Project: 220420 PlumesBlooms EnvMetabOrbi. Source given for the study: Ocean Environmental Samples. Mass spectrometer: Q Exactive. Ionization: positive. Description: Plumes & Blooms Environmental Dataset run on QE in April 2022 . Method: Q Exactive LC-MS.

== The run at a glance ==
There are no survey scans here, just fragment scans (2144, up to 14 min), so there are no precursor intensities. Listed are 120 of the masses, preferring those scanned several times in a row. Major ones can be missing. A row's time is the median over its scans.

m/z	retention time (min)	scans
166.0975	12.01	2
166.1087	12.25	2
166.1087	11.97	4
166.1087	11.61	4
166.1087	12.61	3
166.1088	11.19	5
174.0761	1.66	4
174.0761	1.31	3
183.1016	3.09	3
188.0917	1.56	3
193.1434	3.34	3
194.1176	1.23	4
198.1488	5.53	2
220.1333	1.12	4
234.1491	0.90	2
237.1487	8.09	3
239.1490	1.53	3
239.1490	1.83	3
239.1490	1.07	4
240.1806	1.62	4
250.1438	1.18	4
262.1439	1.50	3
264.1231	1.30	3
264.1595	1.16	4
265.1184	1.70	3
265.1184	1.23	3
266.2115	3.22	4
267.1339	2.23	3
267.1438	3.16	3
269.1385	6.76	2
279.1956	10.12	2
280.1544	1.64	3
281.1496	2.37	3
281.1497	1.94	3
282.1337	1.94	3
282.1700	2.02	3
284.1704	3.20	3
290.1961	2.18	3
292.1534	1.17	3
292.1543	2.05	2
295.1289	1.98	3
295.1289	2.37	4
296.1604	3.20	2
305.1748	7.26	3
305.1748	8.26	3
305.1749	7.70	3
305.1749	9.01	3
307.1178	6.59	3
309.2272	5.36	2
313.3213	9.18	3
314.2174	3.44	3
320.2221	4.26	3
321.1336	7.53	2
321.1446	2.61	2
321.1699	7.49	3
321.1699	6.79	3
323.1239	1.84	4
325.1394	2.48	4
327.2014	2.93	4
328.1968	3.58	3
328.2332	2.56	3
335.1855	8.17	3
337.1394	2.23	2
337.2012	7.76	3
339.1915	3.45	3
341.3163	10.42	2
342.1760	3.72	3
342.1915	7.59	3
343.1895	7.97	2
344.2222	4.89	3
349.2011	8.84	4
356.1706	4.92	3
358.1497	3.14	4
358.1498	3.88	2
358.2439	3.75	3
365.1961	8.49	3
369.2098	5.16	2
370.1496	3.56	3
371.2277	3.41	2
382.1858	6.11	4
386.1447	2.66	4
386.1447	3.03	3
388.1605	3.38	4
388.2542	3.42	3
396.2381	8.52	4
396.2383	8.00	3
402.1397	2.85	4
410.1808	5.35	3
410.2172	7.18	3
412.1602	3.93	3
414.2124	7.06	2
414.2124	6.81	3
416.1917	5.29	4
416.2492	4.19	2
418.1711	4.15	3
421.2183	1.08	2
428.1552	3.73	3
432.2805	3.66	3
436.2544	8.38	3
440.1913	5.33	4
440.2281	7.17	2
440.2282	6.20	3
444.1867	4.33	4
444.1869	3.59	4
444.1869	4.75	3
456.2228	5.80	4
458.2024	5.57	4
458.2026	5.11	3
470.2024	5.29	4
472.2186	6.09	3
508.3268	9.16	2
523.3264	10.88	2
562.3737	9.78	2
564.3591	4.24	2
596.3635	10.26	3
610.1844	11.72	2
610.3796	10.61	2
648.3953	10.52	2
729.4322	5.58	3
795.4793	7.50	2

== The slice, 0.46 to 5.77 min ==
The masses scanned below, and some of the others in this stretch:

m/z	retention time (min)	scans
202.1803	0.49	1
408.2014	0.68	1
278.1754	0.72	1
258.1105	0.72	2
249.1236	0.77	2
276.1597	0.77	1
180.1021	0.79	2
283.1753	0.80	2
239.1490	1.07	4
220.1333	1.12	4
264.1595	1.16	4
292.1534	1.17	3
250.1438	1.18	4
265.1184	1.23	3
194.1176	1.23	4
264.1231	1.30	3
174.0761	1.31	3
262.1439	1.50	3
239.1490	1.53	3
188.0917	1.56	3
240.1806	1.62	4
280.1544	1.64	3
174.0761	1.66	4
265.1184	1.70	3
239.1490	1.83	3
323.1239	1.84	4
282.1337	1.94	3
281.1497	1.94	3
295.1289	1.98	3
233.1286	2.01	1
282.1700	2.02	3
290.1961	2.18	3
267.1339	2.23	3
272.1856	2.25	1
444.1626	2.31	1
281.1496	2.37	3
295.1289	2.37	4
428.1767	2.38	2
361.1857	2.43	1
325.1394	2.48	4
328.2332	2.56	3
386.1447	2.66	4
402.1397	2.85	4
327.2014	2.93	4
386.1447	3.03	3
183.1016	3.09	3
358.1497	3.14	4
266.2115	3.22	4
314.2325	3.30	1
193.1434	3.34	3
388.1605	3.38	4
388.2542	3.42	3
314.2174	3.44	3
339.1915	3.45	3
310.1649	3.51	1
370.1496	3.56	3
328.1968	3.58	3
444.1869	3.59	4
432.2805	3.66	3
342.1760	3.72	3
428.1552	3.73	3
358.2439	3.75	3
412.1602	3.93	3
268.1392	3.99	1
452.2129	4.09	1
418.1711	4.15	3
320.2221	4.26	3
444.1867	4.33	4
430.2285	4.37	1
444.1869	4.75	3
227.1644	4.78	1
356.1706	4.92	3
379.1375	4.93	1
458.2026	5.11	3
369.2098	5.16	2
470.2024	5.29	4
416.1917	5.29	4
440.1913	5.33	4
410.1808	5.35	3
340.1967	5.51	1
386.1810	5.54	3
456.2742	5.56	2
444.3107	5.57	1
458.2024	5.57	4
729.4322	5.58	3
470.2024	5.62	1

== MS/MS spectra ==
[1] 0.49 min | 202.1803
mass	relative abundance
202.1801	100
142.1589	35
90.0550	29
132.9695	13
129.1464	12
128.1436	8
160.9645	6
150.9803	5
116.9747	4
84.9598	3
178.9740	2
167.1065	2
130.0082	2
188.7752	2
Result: Ion C11H24NO2+, likely [M+H]+ of C11H23NO2; structure open. Confidence 0.82.
Peak assignments:
- m/z 90.0550 C3H8NO2+
- m/z 128.1436 C8H18N+
- m/z 142.1589 C9H20N+
- m/z 202.1801 C11H24NO2+ precursor

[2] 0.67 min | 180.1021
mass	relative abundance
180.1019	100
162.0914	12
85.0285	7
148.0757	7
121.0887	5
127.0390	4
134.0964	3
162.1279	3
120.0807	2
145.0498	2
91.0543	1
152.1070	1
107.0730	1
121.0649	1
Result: Formula C10H13NO2 ([M+H]+), rings plus double bonds: 5. No structure assigned.
Peak assignments:
- m/z 85.0285 C4H5O2+
- m/z 91.0543 C7H7+
- m/z 120.0807 C8H10N+
- m/z 121.0649 C8H9O+
- m/z 121.0887 C8H11N+•
- m/z 134.0964 C9H12N+
- m/z 148.0757 C9H10NO+
- m/z 152.1070 C9H14NO+
- m/z 162.0914 C10H12NO+
- m/z 180.1019 C10H14NO2+ precursor

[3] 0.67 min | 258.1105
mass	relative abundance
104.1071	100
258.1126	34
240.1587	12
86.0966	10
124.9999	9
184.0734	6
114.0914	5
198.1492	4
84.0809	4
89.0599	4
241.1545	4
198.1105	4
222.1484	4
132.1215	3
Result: Composition C8H21NO6P+; not identified further. Confidence 1.00.
Peak assignments:
- m/z 86.0966 C5H12N+
- m/z 104.1071 C5H14NO+
- m/z 114.0914 C6H12NO+
- m/z 124.9999 C2H6O4P+
- m/z 184.0734 C5H15NO4P+
- m/z 258.1126 C8H21NO6P+ precursor

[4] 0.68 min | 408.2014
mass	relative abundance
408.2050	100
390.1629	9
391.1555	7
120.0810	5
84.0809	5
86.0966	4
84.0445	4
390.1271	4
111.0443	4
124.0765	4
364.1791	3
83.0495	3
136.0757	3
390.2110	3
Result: By mass alone: 136.0757 C8H10NO+, 120.0810 C8H10N+, 111.0443 C6H7O2+, 86.0966 C5H12N+, 84.0809 C5H10N+, 84.0445 C4H6NO+, 83.0495 C5H7O+. Possible markers: 136.0757 (tyrosine immonium), 120.0810 (phenylalanine immonium), 86.0966 (leucine or isoleucine immonium). Formula: undetermined. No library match.

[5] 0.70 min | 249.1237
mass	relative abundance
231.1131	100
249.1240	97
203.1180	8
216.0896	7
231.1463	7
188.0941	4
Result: Ion C13H17N2O3+, likely [M+H]+ of C13H16N2O3; structure open. Confidence 0.91.
Peak assignments:
- m/z 203.1180 C12H15N2O+
- m/z 231.1131 C13H15N2O2+
- m/z 249.1240 C13H17N2O3+ precursor
Ranked candidates for C13H16N2O3 [M+H]+:
- Cc1c(N)c(O)c2c(C)c3n(c2c1O)CCC3O 0.05
- Cc1c(CO)c2c(n1C)C(=O)C=C(N(C)C)C2=O 0.05
- CC1=C(N2CC2)C(=O)C(CCO)=C(N2CC2)C1=O 0.03
- none of these 0.87

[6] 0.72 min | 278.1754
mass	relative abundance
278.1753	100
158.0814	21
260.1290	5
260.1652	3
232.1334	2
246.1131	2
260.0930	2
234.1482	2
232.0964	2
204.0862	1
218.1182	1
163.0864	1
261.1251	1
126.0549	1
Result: Composition C16H24NO3+; not identified further. Confidence 0.97.
Peak assignments:
- m/z 126.0549 C6H8NO2+
- m/z 158.0814 C7H12NO3+
- m/z 218.1182 C13H16NO2+
- m/z 232.1334 C14H18NO2+
- m/z 234.1482 C14H20NO2+
- m/z 260.1652 C16H22NO2+
- m/z 278.1753 C16H24NO3+ precursor

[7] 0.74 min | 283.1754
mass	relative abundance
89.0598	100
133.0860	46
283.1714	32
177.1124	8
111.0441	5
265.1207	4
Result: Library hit: Hexaethylene glycol; C12H26O7; [M+H]+; OCCOCCOCCOCCOCCOCCO. (Organooxygen compounds).
Peak assignments:
- m/z 89.0598 C4H9O2+
- m/z 133.0860 C6H13O3+
- m/z 177.1124 C8H17O4+

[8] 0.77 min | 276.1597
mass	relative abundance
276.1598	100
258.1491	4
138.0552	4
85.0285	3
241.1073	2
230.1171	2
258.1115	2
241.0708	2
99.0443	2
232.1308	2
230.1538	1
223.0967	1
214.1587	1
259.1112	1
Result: Composition C16H22NO3+; not identified further. Confidence 0.91.
Peak assignments:
- m/z 85.0285 C4H5O2+
- m/z 99.0443 C5H7O2+
- m/z 138.0552 C7H8NO2+
- m/z 214.1587 C15H20N+
- m/z 230.1171 C14H16NO2+
- m/z 230.1538 C15H20NO+
- m/z 258.1491 C16H20NO2+
- m/z 276.1598 C16H22NO3+ precursor

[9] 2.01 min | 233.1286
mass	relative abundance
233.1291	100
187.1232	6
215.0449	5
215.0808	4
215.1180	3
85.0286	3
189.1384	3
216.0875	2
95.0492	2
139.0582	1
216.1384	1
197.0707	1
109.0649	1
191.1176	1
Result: Ion C13H17N2O2+, likely [M+H]+ of C13H16N2O2; structure open. Confidence 0.74.
Peak assignments:
- m/z 85.0286 C4H5O2+
- m/z 95.0492 C6H7O+
- m/z 109.0649 C7H9O+
- m/z 187.1232 C12H15N2+
- m/z 189.1384 C12H17N2+
- m/z 191.1176 C11H15N2O+
- m/z 215.1180 C13H15N2O+
- m/z 233.1291 C13H17N2O2+ precursor

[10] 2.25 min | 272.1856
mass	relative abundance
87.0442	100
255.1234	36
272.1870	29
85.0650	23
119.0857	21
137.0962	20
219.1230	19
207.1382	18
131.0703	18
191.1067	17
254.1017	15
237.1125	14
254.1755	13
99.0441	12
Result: Ion formula probably C14H26NO4+. Confidence 0.82.
Peak assignments:
- m/z 85.0650 C5H9O+
- m/z 87.0442 C4H7O2+
- m/z 99.0441 C5H7O2+
- m/z 119.0857 C9H11+
- m/z 131.0703 C6H11O3+
- m/z 137.0962 C9H13O+
- m/z 191.1067 C12H15O2+
- m/z 207.1382 C13H19O2+
- m/z 254.1755 C14H24NO3+
- m/z 272.1870 C14H26NO4+ precursor

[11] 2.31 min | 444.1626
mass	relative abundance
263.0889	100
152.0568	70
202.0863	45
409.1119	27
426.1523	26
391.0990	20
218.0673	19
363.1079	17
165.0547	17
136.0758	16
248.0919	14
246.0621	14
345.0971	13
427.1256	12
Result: Ion C19H22N7O6+, likely [M+H]+ of C19H21N7O6; structure open. Confidence 0.93. Likely class: Carboxylic acids and derivatives.
Peak assignments:
- m/z 136.0758 C8H10NO+
- m/z 152.0568 C5H6N5O+
- m/z 165.0547 C9H9O3+
- m/z 202.0863 C12H12NO2+
- m/z 218.0673 C9H8N5O2+
- m/z 246.0621 C10H8N5O3+
- m/z 248.0919 C13H14NO4+
- m/z 263.0889 C10H11N6O3+
- m/z 345.0971 C17H11N7O2+•
- m/z 363.1079 C17H13N7O3+•
- m/z 426.1523 C19H20N7O5+

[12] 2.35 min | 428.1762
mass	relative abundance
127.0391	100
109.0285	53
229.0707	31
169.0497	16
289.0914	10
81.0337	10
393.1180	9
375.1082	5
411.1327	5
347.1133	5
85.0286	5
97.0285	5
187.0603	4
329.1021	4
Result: Ion C16H30NO12+, likely [M+NH4]+ of C16H26O12; structure open. Confidence 1.00.
Peak assignments:
- m/z 81.0337 C5H5O+
- m/z 85.0286 C4H5O2+
- m/z 97.0285 C5H5O2+
- m/z 109.0285 C6H5O2+
- m/z 127.0391 C6H7O3+
- m/z 169.0497 C8H9O4+
- m/z 187.0603 C8H11O5+
- m/z 229.0707 C10H13O6+
Ranked candidates for C16H26O12 [M+NH4]+:
- CC(=O)OCC1OC(OCC(O)C(O)CO)C(OC(C)=O)C(OC(C)=O)C1O 0.10
- CC(=O)OCC1OC(OCC(O)C(O)CO)C(O)C(OC(C)=O)C1OC(C)=O (in silico) 0.05
- none of these 0.85

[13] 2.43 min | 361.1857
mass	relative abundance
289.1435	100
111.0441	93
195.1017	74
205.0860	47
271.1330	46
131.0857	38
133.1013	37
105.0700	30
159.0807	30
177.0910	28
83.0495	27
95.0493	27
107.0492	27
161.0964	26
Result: Candidate ion formulas, none certain: C17H29O8+ 0.86. Assuming C17H29O8+: peaks explained: 289.1435 C17H21O4+, 271.1330 C17H19O3+, 195.1017 C11H15O3+, 177.0910 C11H13O2+, 161.0964 C11H13O+, 159.0807 C11H11O+, 133.1013 C10H13+, 131.0857 C10H11+, 111.0441 C6H7O2+, 107.0492 C7H7O+, 105.0700 C8H9+, 95.0493 C6H7O+, 83.0495 C5H7O+. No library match.

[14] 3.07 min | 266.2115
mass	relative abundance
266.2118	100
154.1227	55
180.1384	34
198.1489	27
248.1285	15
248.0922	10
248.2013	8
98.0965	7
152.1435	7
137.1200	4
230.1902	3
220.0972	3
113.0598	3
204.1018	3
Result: Composition C16H28NO2+; not identified further. Confidence 0.99.
Peak assignments:
- m/z 98.0965 C6H12N+
- m/z 113.0598 C6H9O2+
- m/z 152.1435 C10H18N+
- m/z 154.1227 C9H16NO+
- m/z 180.1384 C11H18NO+
- m/z 198.1489 C11H20NO2+
- m/z 230.1902 C16H24N+
- m/z 248.2013 C16H26NO+
- m/z 266.2118 C16H28NO2+ precursor

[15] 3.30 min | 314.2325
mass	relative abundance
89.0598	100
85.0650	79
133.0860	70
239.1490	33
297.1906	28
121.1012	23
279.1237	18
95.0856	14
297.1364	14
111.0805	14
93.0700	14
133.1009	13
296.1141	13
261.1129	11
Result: Ion C17H32NO4+, likely [M+NH4]+ of C17H28O4; structure open. Confidence 0.82.
Peak assignments:
- m/z 85.0650 C5H9O+
- m/z 93.0700 C7H9+
- m/z 95.0856 C7H11+
- m/z 111.0805 C7H11O+
- m/z 121.1012 C9H13+
- m/z 133.1009 C10H13+

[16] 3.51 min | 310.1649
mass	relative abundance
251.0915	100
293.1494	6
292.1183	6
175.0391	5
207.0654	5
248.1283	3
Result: Best structure, with high confidence: Sinapine, COc1cc(C=CC(=O)OCC[N+](C)(C)C)cc(OC)c1O (C16H24NO5, [M]+). Confidence 0.91. Likely class: Cinnamic acids and derivatives.
Peak assignments:
- m/z 207.0654 C11H11O4+
- m/z 251.0915 C13H15O5+
Ranked candidates for C16H24NO5 [M]+:
- Sinapine, COc1cc(C=CC(=O)OCC[N+](C)(C)C)cc(OC)c1O 0.91
- none of these 0.09

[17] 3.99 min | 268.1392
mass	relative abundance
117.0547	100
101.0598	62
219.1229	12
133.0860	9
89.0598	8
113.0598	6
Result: Ion C10H22NO7+, likely [M+NH4]+ of C10H18O7; structure open. Confidence 0.94.
Peak assignments:
- m/z 89.0598 C4H9O2+
- m/z 101.0598 C5H9O2+
- m/z 113.0598 C6H9O2+
- m/z 117.0547 C5H9O3+
- m/z 133.0860 C6H13O3+

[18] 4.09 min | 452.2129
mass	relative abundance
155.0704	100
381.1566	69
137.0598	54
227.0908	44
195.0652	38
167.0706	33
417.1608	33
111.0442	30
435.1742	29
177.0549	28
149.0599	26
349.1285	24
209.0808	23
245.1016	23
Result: Ion C19H34NO11+, likely [M+NH4]+ of C19H30O11; structure open. Confidence 0.97.
Peak assignments:
- m/z 111.0442 C6H7O2+
- m/z 137.0598 C8H9O2+
- m/z 149.0599 C9H9O2+
- m/z 155.0704 C8H11O3+
- m/z 167.0706 C9H11O3+
- m/z 177.0549 C10H9O3+
- m/z 195.0652 C10H11O4+
- m/z 209.0808 C11H13O4+
- m/z 227.0908 C11H15O5+
- m/z 245.1016 C11H17O6+
- m/z 349.1285 C18H21O7+

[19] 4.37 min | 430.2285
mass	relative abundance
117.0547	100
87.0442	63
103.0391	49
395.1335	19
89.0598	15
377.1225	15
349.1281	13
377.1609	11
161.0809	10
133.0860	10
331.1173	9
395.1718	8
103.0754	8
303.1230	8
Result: Ion C17H36NO11+, likely [M+NH4]+ of C17H32O11; structure open. Confidence 0.98. Likely class: Carboxylic acids and derivatives.
Peak assignments:
- m/z 87.0442 C4H7O2+
- m/z 89.0598 C4H9O2+
- m/z 103.0391 C4H7O3+
- m/z 103.0754 C5H11O2+
- m/z 117.0547 C5H9O3+
- m/z 133.0860 C6H13O3+
- m/z 161.0809 C7H13O4+
Ranked candidates for C17H32O11 [M+NH4]+:
- COC(=O)COCCOCCOCCOCCOCCOCCOCC(=O)O 0.44
- none of these 0.56

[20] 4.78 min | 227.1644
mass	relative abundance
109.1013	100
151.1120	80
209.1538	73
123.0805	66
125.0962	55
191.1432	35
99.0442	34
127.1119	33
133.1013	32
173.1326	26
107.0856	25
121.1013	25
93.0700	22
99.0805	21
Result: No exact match. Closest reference: 7-methylidene-10-oxo-4-propan-2-ylundec-5-enoic acid, C=C(C=CC(CCC(=O)O)C(C)C)CCC(C)=O ([M+H]+ 253.1798), shifted by -26.0157 (-C2H2). That gives C13H22O3 ([M+H]+). The link is tentative.
Peak assignments:
- m/z 93.0700 C7H9+
- m/z 99.0442 C5H7O2+
- m/z 107.0856 C8H11+
- m/z 109.1013 C8H13+
- m/z 121.1013 C9H13+
- m/z 123.0805 C8H11O+
- m/z 127.1119 C8H15O+
- m/z 133.1013 C10H13+
- m/z 151.1120 C10H15O+
- m/z 173.1326 C13H17+
- m/z 191.1432 C13H19O+
- m/z 209.1538 C13H21O2+

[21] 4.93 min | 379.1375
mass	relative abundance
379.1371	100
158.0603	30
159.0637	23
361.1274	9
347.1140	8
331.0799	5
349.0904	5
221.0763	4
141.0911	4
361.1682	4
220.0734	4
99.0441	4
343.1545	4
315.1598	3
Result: Neutral losses: H2O to 361.1274. By mass alone: 141.0911 C8H13O2+, 99.0441 C5H7O2+. Formula: undetermined. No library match.

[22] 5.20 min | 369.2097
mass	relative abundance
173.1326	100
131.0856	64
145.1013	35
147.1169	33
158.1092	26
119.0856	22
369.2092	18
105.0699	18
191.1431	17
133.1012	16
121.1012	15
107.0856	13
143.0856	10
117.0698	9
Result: Level 4: C20H33O4S+.
Peak assignments:
- m/z 105.0699 C8H9+
- m/z 107.0856 C8H11+
- m/z 117.0698 C9H9+
- m/z 119.0856 C9H11+
- m/z 121.1012 C9H13+
- m/z 131.0856 C10H11+
- m/z 133.1012 C10H13+
- m/z 143.0856 C11H11+
- m/z 145.1013 C11H13+
- m/z 147.1169 C11H15+
- m/z 158.1092 C12H14+•
- m/z 173.1326 C13H17+
- m/z 191.1431 C13H19O+
- m/z 369.2092 C20H33O4S+ precursor

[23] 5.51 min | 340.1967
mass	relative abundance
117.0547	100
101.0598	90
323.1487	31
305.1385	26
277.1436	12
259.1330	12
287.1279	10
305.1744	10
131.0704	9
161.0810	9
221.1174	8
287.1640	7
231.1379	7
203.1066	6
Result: Ion C14H30NO8+, likely [M+NH4]+ of C14H26O8; structure open. Confidence 0.88.
Peak assignments:
- m/z 101.0598 C5H9O2+
- m/z 117.0547 C5H9O3+
- m/z 131.0704 C6H11O3+
- m/z 161.0810 C7H13O4+
- m/z 221.1174 C13H17O3+

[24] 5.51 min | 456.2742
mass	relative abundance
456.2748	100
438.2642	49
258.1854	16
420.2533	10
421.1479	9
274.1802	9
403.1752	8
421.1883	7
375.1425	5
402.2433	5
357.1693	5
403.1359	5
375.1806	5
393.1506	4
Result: Composition C27H38NO5+; not identified further. Confidence 0.91.
Peak assignments:
- m/z 258.1854 C17H24NO+
- m/z 274.1802 C17H24NO2+
- m/z 357.1693 C21H25O5+
- m/z 402.2433 C27H32NO2+
- m/z 420.2533 C27H34NO3+
- m/z 438.2642 C27H36NO4+
- m/z 456.2748 C27H38NO5+ precursor

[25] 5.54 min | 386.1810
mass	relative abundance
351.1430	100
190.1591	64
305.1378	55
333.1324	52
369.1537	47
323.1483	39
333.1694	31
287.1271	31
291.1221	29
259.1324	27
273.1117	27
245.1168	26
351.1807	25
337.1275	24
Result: Composition C18H28NO8+; not identified further. Confidence 1.00.
Peak assignments:
- m/z 190.1591 C13H20N+
- m/z 245.1168 C15H17O3+
- m/z 259.1324 C16H19O3+
- m/z 273.1117 C16H17O4+
- m/z 287.1271 C17H19O4+
- m/z 291.1221 C16H19O5+
- m/z 305.1378 C17H21O5+
- m/z 323.1483 C17H23O6+
- m/z 337.1275 C17H21O7+
- m/z 369.1537 C18H25O8+

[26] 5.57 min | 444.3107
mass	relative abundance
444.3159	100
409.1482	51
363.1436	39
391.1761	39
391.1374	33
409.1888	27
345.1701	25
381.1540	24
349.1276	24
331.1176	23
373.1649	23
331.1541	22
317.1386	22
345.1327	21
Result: Formula: undetermined. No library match.

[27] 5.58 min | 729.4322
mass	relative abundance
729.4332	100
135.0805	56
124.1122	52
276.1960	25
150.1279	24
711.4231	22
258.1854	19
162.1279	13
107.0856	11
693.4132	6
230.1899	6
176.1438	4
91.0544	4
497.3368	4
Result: Ion formula probably C40H61N2O10+. Confidence 0.56.
Peak assignments:
- m/z 91.0544 C7H7+
- m/z 107.0856 C8H11+
- m/z 124.1122 C8H14N+
- m/z 135.0805 C9H11O+
- m/z 150.1279 C10H16N+
- m/z 162.1279 C11H16N+
- m/z 176.1438 C12H18N+
- m/z 230.1899 C16H24N+
- m/z 258.1854 C17H24NO+
- m/z 276.1960 C17H26NO2+
- m/z 497.3368 C30H45N2O4+
- m/z 693.4132 C40H57N2O8+
- m/z 711.4231 C40H59N2O9+
- m/z 729.4332 C40H61N2O10+ precursor

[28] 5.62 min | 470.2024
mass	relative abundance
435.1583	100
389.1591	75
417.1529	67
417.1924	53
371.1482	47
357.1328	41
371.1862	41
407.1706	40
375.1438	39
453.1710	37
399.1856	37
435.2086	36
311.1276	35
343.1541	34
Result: Ion C22H32NO10+, likely [M+NH4]+ of C22H28O10; structure open. Confidence 0.95.
Peak assignments:
- m/z 311.1276 C19H19O4+
- m/z 343.1541 C20H23O5+
- m/z 357.1328 C20H21O6+
- m/z 371.1482 C21H23O6+
- m/z 375.1438 C20H23O7+
- m/z 389.1591 C21H25O7+
- m/z 407.1706 C21H27O8+

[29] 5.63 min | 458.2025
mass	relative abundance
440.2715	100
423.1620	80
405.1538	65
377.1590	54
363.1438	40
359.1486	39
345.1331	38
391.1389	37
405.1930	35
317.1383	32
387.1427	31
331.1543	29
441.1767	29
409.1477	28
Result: Ion C21H32NO10+, likely [M+NH4]+ of C21H28O10; structure open. Confidence 0.94.
Peak assignments:
- m/z 317.1383 C18H21O5+
- m/z 331.1543 C19H23O5+
- m/z 345.1331 C19H21O6+
- m/z 359.1486 C20H23O6+
- m/z 363.1438 C19H23O7+
- m/z 377.1590 C20H25O7+
- m/z 391.1389 C20H23O8+
- m/z 405.1538 C21H25O8+
- m/z 441.1767 C21H29O10+

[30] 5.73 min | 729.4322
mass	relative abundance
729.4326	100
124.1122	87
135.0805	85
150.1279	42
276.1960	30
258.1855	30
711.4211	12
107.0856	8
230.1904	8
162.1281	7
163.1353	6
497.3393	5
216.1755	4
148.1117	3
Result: Ion formula probably C40H61N2O10+. Confidence 0.56.
Peak assignments:
- m/z 107.0856 C8H11+
- m/z 124.1122 C8H14N+
- m/z 135.0805 C9H11O+
- m/z 150.1279 C10H16N+
- m/z 162.1281 C11H16N+
- m/z 216.1755 C15H22N+
- m/z 230.1904 C16H24N+
- m/z 258.1855 C17H24NO+
- m/z 276.1960 C17H26NO2+
- m/z 711.4211 C40H59N2O9+
- m/z 729.4326 C40H61N2O10+ precursor

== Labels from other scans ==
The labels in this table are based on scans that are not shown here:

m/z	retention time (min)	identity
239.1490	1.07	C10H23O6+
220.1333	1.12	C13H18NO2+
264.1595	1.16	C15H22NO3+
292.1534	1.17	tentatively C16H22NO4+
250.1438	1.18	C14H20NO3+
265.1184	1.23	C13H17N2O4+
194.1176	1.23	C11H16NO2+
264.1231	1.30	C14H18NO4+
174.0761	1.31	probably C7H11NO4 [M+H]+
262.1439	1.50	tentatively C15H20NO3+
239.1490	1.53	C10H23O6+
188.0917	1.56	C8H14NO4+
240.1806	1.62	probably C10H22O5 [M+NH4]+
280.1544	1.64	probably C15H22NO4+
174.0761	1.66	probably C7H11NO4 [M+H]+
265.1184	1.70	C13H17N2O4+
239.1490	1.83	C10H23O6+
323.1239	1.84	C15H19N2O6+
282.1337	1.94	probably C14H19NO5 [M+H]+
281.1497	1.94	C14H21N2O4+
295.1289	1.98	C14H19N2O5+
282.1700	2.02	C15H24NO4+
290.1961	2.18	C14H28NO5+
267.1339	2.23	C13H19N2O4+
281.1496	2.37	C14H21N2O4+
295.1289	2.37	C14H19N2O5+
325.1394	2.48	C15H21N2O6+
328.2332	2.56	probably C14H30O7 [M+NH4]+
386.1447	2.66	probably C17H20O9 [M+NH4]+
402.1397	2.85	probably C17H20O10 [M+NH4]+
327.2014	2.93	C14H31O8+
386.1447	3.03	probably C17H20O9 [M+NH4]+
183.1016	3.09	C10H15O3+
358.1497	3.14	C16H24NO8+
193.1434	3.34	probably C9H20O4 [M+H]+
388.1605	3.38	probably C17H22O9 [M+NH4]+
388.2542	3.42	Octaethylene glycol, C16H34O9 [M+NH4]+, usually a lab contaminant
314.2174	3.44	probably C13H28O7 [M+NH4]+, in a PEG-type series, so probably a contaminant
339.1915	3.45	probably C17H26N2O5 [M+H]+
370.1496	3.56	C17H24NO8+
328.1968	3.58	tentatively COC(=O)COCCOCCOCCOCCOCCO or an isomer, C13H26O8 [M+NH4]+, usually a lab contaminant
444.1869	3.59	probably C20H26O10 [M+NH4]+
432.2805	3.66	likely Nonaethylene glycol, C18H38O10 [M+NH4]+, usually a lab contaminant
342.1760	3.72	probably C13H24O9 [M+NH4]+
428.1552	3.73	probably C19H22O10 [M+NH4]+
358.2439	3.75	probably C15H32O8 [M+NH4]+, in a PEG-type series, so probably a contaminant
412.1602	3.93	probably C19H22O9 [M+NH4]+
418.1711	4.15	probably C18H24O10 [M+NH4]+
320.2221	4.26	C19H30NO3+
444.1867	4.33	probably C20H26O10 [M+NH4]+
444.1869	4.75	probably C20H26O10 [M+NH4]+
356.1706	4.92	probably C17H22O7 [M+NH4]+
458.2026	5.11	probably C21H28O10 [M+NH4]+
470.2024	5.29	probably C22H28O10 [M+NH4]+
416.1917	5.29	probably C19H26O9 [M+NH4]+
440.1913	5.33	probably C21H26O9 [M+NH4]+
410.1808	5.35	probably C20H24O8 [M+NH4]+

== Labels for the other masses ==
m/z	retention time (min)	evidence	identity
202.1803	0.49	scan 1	probably C11H23NO2 [M+H]+
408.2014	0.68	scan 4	not assigned
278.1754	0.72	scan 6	C16H24NO3+
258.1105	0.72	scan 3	C8H21NO6P+
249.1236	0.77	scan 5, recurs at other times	probably C13H16N2O3 [M+H]+ (perhaps background, or a peak's tail)
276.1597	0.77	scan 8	C16H22NO3+
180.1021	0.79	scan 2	probably C10H13NO2 [M+H]+
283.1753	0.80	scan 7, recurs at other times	putatively Hexaethylene glycol, C12H26O7 [M+H]+, usually a lab contaminant (perhaps background, or a peak's tail)
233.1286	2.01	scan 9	probably C13H16N2O2 [M+H]+
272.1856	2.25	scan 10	tentatively C14H26NO4+
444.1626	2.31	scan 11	probably C19H21N7O6 [M+H]+
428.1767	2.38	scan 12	probably C16H26O12 [M+NH4]+
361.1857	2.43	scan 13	not assigned
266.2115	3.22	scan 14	C16H28NO2+
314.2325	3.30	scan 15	probably C17H28O4 [M+NH4]+
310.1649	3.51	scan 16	Sinapine, C16H24NO5 [M]+
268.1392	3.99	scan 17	probably C10H18O7 [M+NH4]+
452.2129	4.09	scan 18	probably C19H30O11 [M+NH4]+
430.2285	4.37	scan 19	probably C17H32O11 [M+NH4]+
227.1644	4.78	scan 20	probably C13H22O3 [M+H]+
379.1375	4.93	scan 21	not assigned
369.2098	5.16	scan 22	C20H33O4S+
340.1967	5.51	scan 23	probably C14H26O8 [M+NH4]+
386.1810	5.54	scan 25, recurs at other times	C18H28NO8+ (perhaps background, or a peak's tail)
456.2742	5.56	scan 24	C27H38NO5+
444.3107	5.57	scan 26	not assigned
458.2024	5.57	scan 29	probably C21H28O10 [M+NH4]+
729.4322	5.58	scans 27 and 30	tentatively C40H61N2O10+
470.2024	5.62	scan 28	probably C22H28O10 [M+NH4]+